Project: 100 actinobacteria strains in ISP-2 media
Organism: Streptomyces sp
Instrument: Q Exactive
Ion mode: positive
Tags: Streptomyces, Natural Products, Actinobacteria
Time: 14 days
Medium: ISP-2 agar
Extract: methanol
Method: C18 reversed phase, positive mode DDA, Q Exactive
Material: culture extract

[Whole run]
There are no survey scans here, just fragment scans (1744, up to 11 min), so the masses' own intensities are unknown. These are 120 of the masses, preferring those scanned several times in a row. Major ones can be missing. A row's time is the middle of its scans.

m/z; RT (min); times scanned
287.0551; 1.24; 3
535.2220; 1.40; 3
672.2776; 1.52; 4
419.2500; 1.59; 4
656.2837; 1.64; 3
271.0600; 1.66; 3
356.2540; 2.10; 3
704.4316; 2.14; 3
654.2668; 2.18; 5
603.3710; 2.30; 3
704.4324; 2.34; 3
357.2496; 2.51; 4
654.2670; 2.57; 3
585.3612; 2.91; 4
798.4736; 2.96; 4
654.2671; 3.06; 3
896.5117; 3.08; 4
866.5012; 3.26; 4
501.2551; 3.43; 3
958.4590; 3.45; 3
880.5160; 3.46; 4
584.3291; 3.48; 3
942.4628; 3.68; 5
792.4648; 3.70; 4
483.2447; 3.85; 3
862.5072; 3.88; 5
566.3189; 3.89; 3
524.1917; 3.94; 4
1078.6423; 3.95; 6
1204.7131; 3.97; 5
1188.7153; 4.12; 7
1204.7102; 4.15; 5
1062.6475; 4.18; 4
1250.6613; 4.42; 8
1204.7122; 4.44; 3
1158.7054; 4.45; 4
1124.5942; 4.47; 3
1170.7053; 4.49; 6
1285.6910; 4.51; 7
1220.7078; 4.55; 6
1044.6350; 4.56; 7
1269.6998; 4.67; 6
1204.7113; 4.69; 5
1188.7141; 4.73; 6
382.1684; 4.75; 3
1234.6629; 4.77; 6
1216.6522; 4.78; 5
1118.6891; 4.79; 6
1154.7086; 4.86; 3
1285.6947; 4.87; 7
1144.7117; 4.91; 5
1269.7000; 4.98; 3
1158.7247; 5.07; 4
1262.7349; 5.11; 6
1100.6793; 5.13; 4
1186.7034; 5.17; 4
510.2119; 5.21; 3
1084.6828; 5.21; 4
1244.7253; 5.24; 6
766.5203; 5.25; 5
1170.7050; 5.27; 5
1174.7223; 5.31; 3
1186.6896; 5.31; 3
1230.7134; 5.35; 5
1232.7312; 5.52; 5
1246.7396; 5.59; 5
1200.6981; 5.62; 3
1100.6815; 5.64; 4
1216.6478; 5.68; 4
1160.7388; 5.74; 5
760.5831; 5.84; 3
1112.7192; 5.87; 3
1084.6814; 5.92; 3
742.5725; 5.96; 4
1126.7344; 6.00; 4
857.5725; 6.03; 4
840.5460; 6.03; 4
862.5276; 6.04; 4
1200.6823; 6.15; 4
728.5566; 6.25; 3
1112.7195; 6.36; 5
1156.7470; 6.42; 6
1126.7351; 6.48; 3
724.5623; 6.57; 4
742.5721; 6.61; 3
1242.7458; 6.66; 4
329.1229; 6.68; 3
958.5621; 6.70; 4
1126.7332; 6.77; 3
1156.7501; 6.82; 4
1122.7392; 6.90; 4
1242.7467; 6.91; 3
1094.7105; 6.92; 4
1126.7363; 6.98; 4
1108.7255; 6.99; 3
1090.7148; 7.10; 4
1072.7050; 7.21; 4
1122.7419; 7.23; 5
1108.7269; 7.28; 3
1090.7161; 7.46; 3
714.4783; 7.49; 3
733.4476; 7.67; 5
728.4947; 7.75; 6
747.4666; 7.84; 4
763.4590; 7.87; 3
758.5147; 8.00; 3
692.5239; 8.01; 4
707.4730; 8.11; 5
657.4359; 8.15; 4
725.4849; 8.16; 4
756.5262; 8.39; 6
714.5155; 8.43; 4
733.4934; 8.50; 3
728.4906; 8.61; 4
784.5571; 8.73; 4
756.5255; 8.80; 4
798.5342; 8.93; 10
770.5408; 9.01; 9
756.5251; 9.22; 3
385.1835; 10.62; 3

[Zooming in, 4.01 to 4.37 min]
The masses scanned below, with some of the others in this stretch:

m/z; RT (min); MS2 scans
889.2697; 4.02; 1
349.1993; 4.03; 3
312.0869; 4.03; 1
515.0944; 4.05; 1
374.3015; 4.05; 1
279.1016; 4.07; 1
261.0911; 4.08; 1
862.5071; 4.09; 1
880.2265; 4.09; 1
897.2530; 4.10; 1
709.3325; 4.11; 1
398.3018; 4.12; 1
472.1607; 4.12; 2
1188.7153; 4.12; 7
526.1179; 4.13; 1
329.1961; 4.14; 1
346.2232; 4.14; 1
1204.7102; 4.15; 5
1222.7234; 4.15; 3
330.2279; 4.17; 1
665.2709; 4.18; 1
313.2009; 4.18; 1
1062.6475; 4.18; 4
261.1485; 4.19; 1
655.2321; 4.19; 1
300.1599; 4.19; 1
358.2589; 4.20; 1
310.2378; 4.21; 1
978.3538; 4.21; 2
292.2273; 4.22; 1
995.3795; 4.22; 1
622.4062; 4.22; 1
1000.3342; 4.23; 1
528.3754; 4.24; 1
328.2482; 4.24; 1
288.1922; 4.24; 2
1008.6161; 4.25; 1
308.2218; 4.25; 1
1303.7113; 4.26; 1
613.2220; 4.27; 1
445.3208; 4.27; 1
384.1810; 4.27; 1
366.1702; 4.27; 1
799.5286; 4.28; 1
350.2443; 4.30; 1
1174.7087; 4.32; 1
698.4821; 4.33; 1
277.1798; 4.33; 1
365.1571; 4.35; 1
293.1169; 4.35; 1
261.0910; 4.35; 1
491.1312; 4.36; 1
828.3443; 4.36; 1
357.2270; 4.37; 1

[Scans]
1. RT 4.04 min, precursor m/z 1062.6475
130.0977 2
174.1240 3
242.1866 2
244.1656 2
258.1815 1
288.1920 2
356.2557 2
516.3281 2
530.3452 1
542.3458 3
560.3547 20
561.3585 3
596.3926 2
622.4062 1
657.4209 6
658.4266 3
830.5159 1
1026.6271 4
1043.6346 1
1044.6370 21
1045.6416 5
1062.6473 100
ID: Mass differences fit H2O to 1044.6370, 2 H2O to 1026.6271. Small ions: 174.1240 C7H16N3O2+, 130.0977 C5H12N3O+. No confident formula. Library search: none.

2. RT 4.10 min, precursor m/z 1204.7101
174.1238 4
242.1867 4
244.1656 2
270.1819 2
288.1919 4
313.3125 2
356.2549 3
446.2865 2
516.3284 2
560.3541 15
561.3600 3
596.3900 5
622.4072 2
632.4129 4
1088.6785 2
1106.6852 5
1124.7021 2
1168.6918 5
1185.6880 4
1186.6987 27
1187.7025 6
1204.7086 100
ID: Mass differences fit H2O to 1186.6987, 2 H2O to 1168.6918. Small ions: 174.1238 C7H16N3O2+. No confident formula. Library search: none.

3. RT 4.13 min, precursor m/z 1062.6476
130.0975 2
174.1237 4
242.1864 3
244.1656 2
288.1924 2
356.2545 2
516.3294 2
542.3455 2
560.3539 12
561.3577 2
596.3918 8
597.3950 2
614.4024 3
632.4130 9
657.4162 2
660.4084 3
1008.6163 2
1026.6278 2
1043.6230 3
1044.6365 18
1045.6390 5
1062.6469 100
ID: Mass differences fit H2O to 1044.6365, 2 H2O to 1026.6278. Small ions: 174.1237 C7H16N3O2+, 130.0975 C5H12N3O+. No confident formula. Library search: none.

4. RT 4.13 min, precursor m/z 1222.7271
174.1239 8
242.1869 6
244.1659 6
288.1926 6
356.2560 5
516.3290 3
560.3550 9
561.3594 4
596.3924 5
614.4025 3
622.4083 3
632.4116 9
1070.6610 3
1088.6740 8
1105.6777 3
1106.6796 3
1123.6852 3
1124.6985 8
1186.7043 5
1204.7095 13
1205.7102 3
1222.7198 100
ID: Mass differences fit 2 H2O to 1186.7043. Small ions: 174.1239 C7H16N3O2+. No confident formula. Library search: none.

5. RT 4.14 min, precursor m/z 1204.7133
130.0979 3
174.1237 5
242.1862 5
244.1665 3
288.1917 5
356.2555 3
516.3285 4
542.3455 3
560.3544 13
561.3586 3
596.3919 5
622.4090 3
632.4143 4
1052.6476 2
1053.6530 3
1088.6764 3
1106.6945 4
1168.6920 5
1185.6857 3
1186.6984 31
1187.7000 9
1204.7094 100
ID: Mass differences fit 2 H2O to 1168.6920. Small ions: 174.1237 C7H16N3O2+. No confident formula. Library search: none.

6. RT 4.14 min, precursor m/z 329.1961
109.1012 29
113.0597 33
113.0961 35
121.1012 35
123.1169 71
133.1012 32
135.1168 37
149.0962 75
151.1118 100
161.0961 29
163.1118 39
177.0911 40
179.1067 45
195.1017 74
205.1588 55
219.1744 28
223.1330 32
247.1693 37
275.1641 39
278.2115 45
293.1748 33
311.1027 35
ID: Best ion formula, uncertain: C17H29O6+.
Peak formulas, by exact mass: 109.1012 C8H13+ | 113.0597 C6H9O2+ | 113.0961 C7H13O+ | 121.1012 C9H13+ | 123.1169 C9H15+ | 133.1012 C10H13+ | 135.1168 C10H15+ | 149.0962 C10H13O+ | 151.1118 C10H15O+ | 161.0961 C11H13O+ | 163.1118 C11H15O+ | 177.0911 C11H13O2+ | 179.1067 C11H15O2+ | 195.1017 C11H15O3+ | 205.1588 C14H21O+ | 219.1744 C15H23O+ | 223.1330 C13H19O3+ | 247.1693 C16H23O2+ | 275.1641 C17H23O3+ | 293.1748 C17H25O4+

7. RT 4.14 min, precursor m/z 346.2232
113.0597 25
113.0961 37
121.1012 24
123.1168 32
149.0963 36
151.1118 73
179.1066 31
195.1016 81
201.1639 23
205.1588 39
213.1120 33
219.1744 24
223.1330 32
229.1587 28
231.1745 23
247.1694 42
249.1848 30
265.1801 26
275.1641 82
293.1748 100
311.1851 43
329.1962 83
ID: Best ion formula, uncertain: C17H32NO6+. The call may need more than this one scan.
Peak formulas, by exact mass: 113.0597 C6H9O2+ | 113.0961 C7H13O+ | 121.1012 C9H13+ | 123.1168 C9H15+ | 149.0963 C10H13O+ | 151.1118 C10H15O+ | 179.1066 C11H15O2+ | 201.1639 C15H21+ | 205.1588 C14H21O+ | 213.1120 C11H17O4+ | 219.1744 C15H23O+ | 229.1587 C16H21O+ | 231.1745 C16H23O+ | 247.1694 C16H23O2+ | 249.1848 C16H25O2+ | 265.1801 C16H25O3+ | 275.1641 C17H23O3+ | 293.1748 C17H25O4+ | 311.1851 C17H27O5+ | 329.1962 C17H29O6+

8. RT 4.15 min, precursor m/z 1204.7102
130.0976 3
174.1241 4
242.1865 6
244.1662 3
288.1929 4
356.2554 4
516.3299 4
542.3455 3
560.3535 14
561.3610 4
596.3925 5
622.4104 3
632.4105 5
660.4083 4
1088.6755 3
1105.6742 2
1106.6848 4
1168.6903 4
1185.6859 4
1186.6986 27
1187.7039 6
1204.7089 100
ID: Mass differences fit H2O to 1186.6986, 2 H2O to 1168.6903. Small ions: 130.0976 C5H12N3O+. No confident formula. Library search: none.

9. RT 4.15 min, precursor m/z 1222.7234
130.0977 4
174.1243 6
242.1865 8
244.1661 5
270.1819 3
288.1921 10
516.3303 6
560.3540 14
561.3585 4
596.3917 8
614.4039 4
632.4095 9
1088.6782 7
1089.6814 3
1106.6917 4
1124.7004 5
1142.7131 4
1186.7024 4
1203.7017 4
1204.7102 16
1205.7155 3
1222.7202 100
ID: Mass differences fit H2O to 1204.7102, 2 H2O to 1186.7024. Small ions: 130.0977 C5H12N3O+. No confident formula. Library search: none.

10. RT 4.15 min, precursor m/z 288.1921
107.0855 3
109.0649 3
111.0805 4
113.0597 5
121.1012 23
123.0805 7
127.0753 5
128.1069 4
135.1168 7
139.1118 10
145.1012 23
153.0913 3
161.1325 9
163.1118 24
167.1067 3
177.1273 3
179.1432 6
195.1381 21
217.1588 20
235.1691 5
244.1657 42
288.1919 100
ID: Small ions: 163.1118 C11H15O+, 161.1325 C12H17+, 153.0913 C9H13O2+, 139.1118 C9H15O+, 135.1168 C10H15+, 128.1069 C7H14NO+, 127.0753 C7H11O2+, 123.0805 C8H11O+, 121.1012 C9H13+, 113.0597 C6H9O2+, 111.0805 C7H11O+, 109.0649 C7H9O+, 107.0855 C8H11+. Ranked ion formulas (unconfirmed): C13H26N3O4+ 0.23. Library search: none.

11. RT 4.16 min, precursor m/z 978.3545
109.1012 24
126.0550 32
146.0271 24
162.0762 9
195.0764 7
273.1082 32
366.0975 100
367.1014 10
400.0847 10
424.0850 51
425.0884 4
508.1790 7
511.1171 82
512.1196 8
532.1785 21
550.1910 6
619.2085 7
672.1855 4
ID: Small ions: 162.0762 C6H12NO4+, 126.0550 C6H8NO2+, 109.1012 C8H13+. No confident formula. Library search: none.

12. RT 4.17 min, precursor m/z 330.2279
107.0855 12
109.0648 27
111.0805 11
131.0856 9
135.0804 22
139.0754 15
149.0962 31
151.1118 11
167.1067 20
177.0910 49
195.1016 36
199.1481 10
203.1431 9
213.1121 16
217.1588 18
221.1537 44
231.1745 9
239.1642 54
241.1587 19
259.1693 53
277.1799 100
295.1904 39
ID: C17H32NO5+; most likely C17H28O5 as [M+NH4]+. No structure assigned.
Peak formulas, by exact mass: 107.0855 C8H11+ | 109.0648 C7H9O+ | 111.0805 C7H11O+ | 131.0856 C10H11+ | 135.0804 C9H11O+ | 139.0754 C8H11O2+ | 149.0962 C10H13O+ | 151.1118 C10H15O+ | 167.1067 C10H15O2+ | 177.0910 C11H13O2+ | 199.1481 C15H19+ | 203.1431 C14H19O+ | 213.1121 C11H17O4+ | 217.1588 C15H21O+ | 221.1537 C14H21O2+ | 231.1745 C16H23O+ | 239.1642 C14H23O3+ | 241.1587 C17H21O+ | 259.1693 C17H23O2+ | 277.1799 C17H25O3+ | 295.1904 C17H27O4+

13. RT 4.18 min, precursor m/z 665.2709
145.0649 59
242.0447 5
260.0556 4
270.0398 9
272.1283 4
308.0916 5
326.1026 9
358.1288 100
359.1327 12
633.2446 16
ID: Mass differences fit CH4O to 633.2446. Ranked ion formulas (unconfirmed): C35H41N2O11+ 0.25. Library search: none.

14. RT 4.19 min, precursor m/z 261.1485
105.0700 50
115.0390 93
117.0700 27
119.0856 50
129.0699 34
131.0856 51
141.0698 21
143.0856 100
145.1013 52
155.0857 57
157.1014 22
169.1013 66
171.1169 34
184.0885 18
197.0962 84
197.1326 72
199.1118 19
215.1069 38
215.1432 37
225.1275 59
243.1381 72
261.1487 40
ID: The ion is C16H21O3+.
Peak formulas, by exact mass: 105.0700 C8H9+ | 115.0390 C5H7O3+ | 117.0700 C9H9+ | 119.0856 C9H11+ | 129.0699 C10H9+ | 131.0856 C10H11+ | 141.0698 C11H9+ | 143.0856 C11H11+ | 145.1013 C11H13+ | 155.0857 C12H11+ | 157.1014 C12H13+ | 169.1013 C13H13+ | 171.1169 C13H15+ | 184.0885 C13H12O+• | 197.0962 C14H13O+ | 197.1326 C15H17+ | 199.1118 C14H15O+ | 215.1069 C14H15O2+ | 215.1432 C15H19O+ | 225.1275 C16H17O+ | 243.1381 C16H19O2+ | 261.1487 C16H21O3+ precursor

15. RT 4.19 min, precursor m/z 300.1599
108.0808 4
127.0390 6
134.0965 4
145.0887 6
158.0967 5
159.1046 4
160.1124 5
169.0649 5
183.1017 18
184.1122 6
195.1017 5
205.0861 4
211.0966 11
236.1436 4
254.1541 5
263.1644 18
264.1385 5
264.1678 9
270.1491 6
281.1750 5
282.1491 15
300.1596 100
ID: Best ion formula, uncertain: C18H22NO3+.
Peak formulas, by exact mass: 108.0808 C7H10N+ | 127.0390 C6H7O3+ | 134.0965 C9H12N+ | 145.0887 C10H11N+• | 158.0967 C11H12N+ | 159.1046 C11H13N+• | 160.1124 C11H14N+ | 169.0649 C12H9O+ | 183.1017 C10H15O3+ | 184.1122 C13H14N+ | 195.1017 C11H15O3+ | 205.0861 C12H13O3+ | 236.1436 C17H18N+ | 254.1541 C17H20NO+ | 264.1385 C18H18NO+ | 270.1491 C17H20NO2+ | 282.1491 C18H20NO2+ | 300.1596 C18H22NO3+ precursor

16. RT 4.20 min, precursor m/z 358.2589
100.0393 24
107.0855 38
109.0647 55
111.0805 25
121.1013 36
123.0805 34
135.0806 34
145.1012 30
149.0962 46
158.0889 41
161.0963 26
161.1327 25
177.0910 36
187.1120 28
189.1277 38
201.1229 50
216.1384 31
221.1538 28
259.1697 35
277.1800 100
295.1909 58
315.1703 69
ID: Best ion formula, uncertain: C19H36NO5+.
Peak formulas, by exact mass: 100.0393 C4H6NO2+ | 107.0855 C8H11+ | 109.0647 C7H9O+ | 111.0805 C7H11O+ | 121.1013 C9H13+ | 123.0805 C8H11O+ | 135.0806 C9H11O+ | 145.1012 C11H13+ | 149.0962 C10H13O+ | 161.0963 C11H13O+ | 161.1327 C12H17+ | 177.0910 C11H13O2+ | 187.1120 C13H15O+ | 189.1277 C13H17O+ | 259.1697 C17H23O2+ | 277.1800 C17H25O3+ | 295.1909 C17H27O4+

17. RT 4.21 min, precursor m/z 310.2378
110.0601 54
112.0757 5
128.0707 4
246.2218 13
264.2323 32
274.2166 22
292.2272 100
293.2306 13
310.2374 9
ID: The ion is C18H32NO3+.
Peak formulas, by exact mass: 110.0601 C6H8NO+ | 112.0757 C6H10NO+ | 128.0707 C6H10NO2+ | 246.2218 C17H28N+ | 264.2323 C17H30NO+ | 274.2166 C18H28NO+ | 292.2272 C18H30NO2+ | 310.2374 C18H32NO3+ precursor

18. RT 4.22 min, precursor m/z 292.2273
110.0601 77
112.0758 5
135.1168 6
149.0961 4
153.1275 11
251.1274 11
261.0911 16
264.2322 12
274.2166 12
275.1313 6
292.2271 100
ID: The ion is C18H30NO2+.
Peak formulas, by exact mass: 110.0601 C6H8NO+ | 112.0758 C6H10NO+ | 135.1168 C10H15+ | 149.0961 C10H13O+ | 153.1275 C10H17O+ | 264.2322 C17H30NO+ | 274.2166 C18H28NO+ | 292.2271 C18H30NO2+ precursor

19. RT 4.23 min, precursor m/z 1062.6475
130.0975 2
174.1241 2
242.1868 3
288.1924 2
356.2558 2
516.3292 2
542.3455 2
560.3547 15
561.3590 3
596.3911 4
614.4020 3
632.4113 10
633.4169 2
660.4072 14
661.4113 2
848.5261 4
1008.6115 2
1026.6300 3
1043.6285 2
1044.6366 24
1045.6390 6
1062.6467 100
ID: Mass differences fit H2O to 1044.6366. Small ions: 130.0975 C5H12N3O+. No confident formula. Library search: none.

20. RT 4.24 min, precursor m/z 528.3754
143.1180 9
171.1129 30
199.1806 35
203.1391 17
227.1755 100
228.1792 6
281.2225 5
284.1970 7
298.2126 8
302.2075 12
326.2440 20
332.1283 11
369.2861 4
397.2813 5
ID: C26H50N5O6+; most likely C26H49N5O6 as [M+H]+. No structure assigned. Class: Carboxylic acids and derivatives.
Peak formulas, by exact mass: 143.1180 C7H15N2O+ | 171.1129 C8H15N2O2+ | 199.1806 C11H23N2O+ | 203.1391 C9H19N2O3+ | 227.1755 C12H23N2O2+ | 281.2225 C16H29N2O2+ | 284.1970 C14H26N3O3+ | 298.2126 C15H28N3O3+ | 302.2075 C14H28N3O4+ | 326.2440 C17H32N3O3+ | 369.2861 C19H37N4O3+ | 397.2813 C20H37N4O4+

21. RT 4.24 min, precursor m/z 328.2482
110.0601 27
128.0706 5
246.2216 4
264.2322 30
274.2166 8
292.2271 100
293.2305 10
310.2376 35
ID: C18H34NO4+; most likely C18H33NO4 as [M+H]+. No structure assigned.
Peak formulas, by exact mass: 110.0601 C6H8NO+ | 128.0706 C6H10NO2+ | 246.2216 C17H28N+ | 264.2322 C17H30NO+ | 274.2166 C18H28NO+ | 292.2271 C18H30NO2+ | 310.2376 C18H32NO3+

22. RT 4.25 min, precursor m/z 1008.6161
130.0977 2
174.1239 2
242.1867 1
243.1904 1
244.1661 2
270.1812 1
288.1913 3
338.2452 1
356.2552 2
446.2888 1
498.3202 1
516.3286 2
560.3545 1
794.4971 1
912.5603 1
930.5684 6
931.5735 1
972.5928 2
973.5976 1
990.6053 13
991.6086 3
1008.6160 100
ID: Mass differences fit H2O to 990.6053, 2 H2O to 972.5928, C6H6 to 930.5684. Small ions: 174.1239 C7H16N3O2+, 130.0977 C5H12N3O+. No confident formula. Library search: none.

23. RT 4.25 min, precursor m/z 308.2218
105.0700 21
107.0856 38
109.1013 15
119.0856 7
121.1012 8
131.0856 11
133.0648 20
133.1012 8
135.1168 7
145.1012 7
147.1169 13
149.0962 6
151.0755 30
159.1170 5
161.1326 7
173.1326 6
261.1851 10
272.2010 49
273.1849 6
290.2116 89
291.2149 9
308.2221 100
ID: The ion is C18H30NO3+.
Peak formulas, by exact mass: 105.0700 C8H9+ | 107.0856 C8H11+ | 109.1013 C8H13+ | 119.0856 C9H11+ | 121.1012 C9H13+ | 131.0856 C10H11+ | 133.0648 C9H9O+ | 133.1012 C10H13+ | 135.1168 C10H15+ | 145.1012 C11H13+ | 147.1169 C11H15+ | 149.0962 C10H13O+ | 151.0755 C9H11O2+ | 159.1170 C12H15+ | 161.1326 C12H17+ | 173.1326 C13H17+ | 261.1851 C17H25O2+ | 272.2010 C18H26NO+ | 273.1849 C18H25O2+ | 290.2116 C18H28NO2+ | 308.2221 C18H30NO3+ precursor

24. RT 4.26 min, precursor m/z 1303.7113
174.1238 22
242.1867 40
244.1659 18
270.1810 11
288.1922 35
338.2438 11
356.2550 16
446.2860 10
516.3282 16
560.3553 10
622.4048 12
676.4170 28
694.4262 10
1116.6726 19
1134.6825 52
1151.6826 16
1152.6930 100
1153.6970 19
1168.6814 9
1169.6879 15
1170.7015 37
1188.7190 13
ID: Small ions: 174.1238 C7H16N3O2+. No confident formula. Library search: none.

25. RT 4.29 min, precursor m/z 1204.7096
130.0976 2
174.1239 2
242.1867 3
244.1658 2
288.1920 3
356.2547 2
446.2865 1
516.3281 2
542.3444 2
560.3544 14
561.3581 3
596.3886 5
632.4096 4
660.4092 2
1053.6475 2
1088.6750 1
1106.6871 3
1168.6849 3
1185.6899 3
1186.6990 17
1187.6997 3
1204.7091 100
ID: Mass differences fit H2O to 1186.6990. Small ions: 174.1239 C7H16N3O2+, 130.0976 C5H12N3O+. No confident formula. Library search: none.

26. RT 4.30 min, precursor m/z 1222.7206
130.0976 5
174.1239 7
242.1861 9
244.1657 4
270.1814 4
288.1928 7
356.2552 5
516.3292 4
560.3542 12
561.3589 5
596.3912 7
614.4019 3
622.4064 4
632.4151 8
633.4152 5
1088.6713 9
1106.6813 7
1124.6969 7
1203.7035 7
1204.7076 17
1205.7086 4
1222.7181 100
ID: Mass differences fit H2O to 1204.7076. Small ions: 174.1239 C7H16N3O2+, 130.0976 C5H12N3O+. No confident formula. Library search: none.

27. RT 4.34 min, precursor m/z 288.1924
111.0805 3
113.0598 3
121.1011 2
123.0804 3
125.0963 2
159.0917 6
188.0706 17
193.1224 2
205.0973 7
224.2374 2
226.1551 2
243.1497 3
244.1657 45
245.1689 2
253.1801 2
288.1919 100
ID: Small ions: 123.0804 C8H11O+, 113.0598 C6H9O2+, 111.0805 C7H11O+. No confident formula. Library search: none.

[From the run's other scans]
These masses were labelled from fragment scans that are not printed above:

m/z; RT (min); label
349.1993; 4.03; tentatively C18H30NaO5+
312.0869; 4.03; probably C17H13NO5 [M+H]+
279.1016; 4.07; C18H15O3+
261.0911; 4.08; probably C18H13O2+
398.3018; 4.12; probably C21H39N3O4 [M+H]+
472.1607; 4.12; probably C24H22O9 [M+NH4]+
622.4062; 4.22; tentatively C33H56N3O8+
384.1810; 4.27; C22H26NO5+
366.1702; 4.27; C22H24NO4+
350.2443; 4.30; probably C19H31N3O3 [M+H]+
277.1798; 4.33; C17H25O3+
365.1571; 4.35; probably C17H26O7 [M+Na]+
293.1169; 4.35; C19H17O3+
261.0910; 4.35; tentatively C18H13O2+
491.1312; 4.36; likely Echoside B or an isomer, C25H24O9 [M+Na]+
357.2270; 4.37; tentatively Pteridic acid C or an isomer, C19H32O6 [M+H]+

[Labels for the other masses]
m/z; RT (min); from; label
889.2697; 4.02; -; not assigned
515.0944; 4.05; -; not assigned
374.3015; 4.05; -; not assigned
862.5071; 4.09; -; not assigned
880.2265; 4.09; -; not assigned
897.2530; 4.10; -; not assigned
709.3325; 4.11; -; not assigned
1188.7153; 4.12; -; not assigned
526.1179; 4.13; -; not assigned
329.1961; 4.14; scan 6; tentatively C17H29O6+
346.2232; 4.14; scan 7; tentatively C17H32NO6+
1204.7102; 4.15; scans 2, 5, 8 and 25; not assigned
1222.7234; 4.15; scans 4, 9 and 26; not assigned
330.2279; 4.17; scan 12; probably C17H28O5 [M+NH4]+
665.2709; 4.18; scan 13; not assigned
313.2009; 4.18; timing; probably [M+H]+ of the molecule that gives 330.2279 (C17H28O5)
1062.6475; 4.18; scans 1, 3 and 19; not assigned
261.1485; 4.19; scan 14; C16H21O3+
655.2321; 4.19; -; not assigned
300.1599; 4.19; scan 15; tentatively C18H22NO3+
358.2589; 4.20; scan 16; tentatively C19H36NO5+
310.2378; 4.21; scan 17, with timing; probably [M+H-H2O]+ of the molecule that gives 328.2482 (C18H33NO4)
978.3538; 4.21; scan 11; not assigned
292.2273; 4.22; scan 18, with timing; probably [M+H-2H2O]+ of the molecule that gives 328.2482 (C18H33NO4)
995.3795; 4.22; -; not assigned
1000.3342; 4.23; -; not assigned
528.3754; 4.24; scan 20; probably C26H49N5O6 [M+H]+
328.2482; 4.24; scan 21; probably C18H33NO4 [M+H]+
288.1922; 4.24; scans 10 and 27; not assigned
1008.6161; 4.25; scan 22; not assigned
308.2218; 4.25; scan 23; C18H30NO3+
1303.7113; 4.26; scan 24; not assigned
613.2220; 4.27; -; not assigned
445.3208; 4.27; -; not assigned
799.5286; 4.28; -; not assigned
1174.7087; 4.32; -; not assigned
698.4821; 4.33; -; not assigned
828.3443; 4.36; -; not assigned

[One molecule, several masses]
- At 4.17 min, 2 masses probably come from one molecule, C17H28O5: 330.2279 [M+NH4]+ and 313.2009 [M+H]+.
- At 4.24 min, 3 masses probably come from one molecule, C18H33NO4: 328.2482 [M+H]+, 310.2378 [M+H-H2O]+ and 292.2273 [M+H-2H2O]+.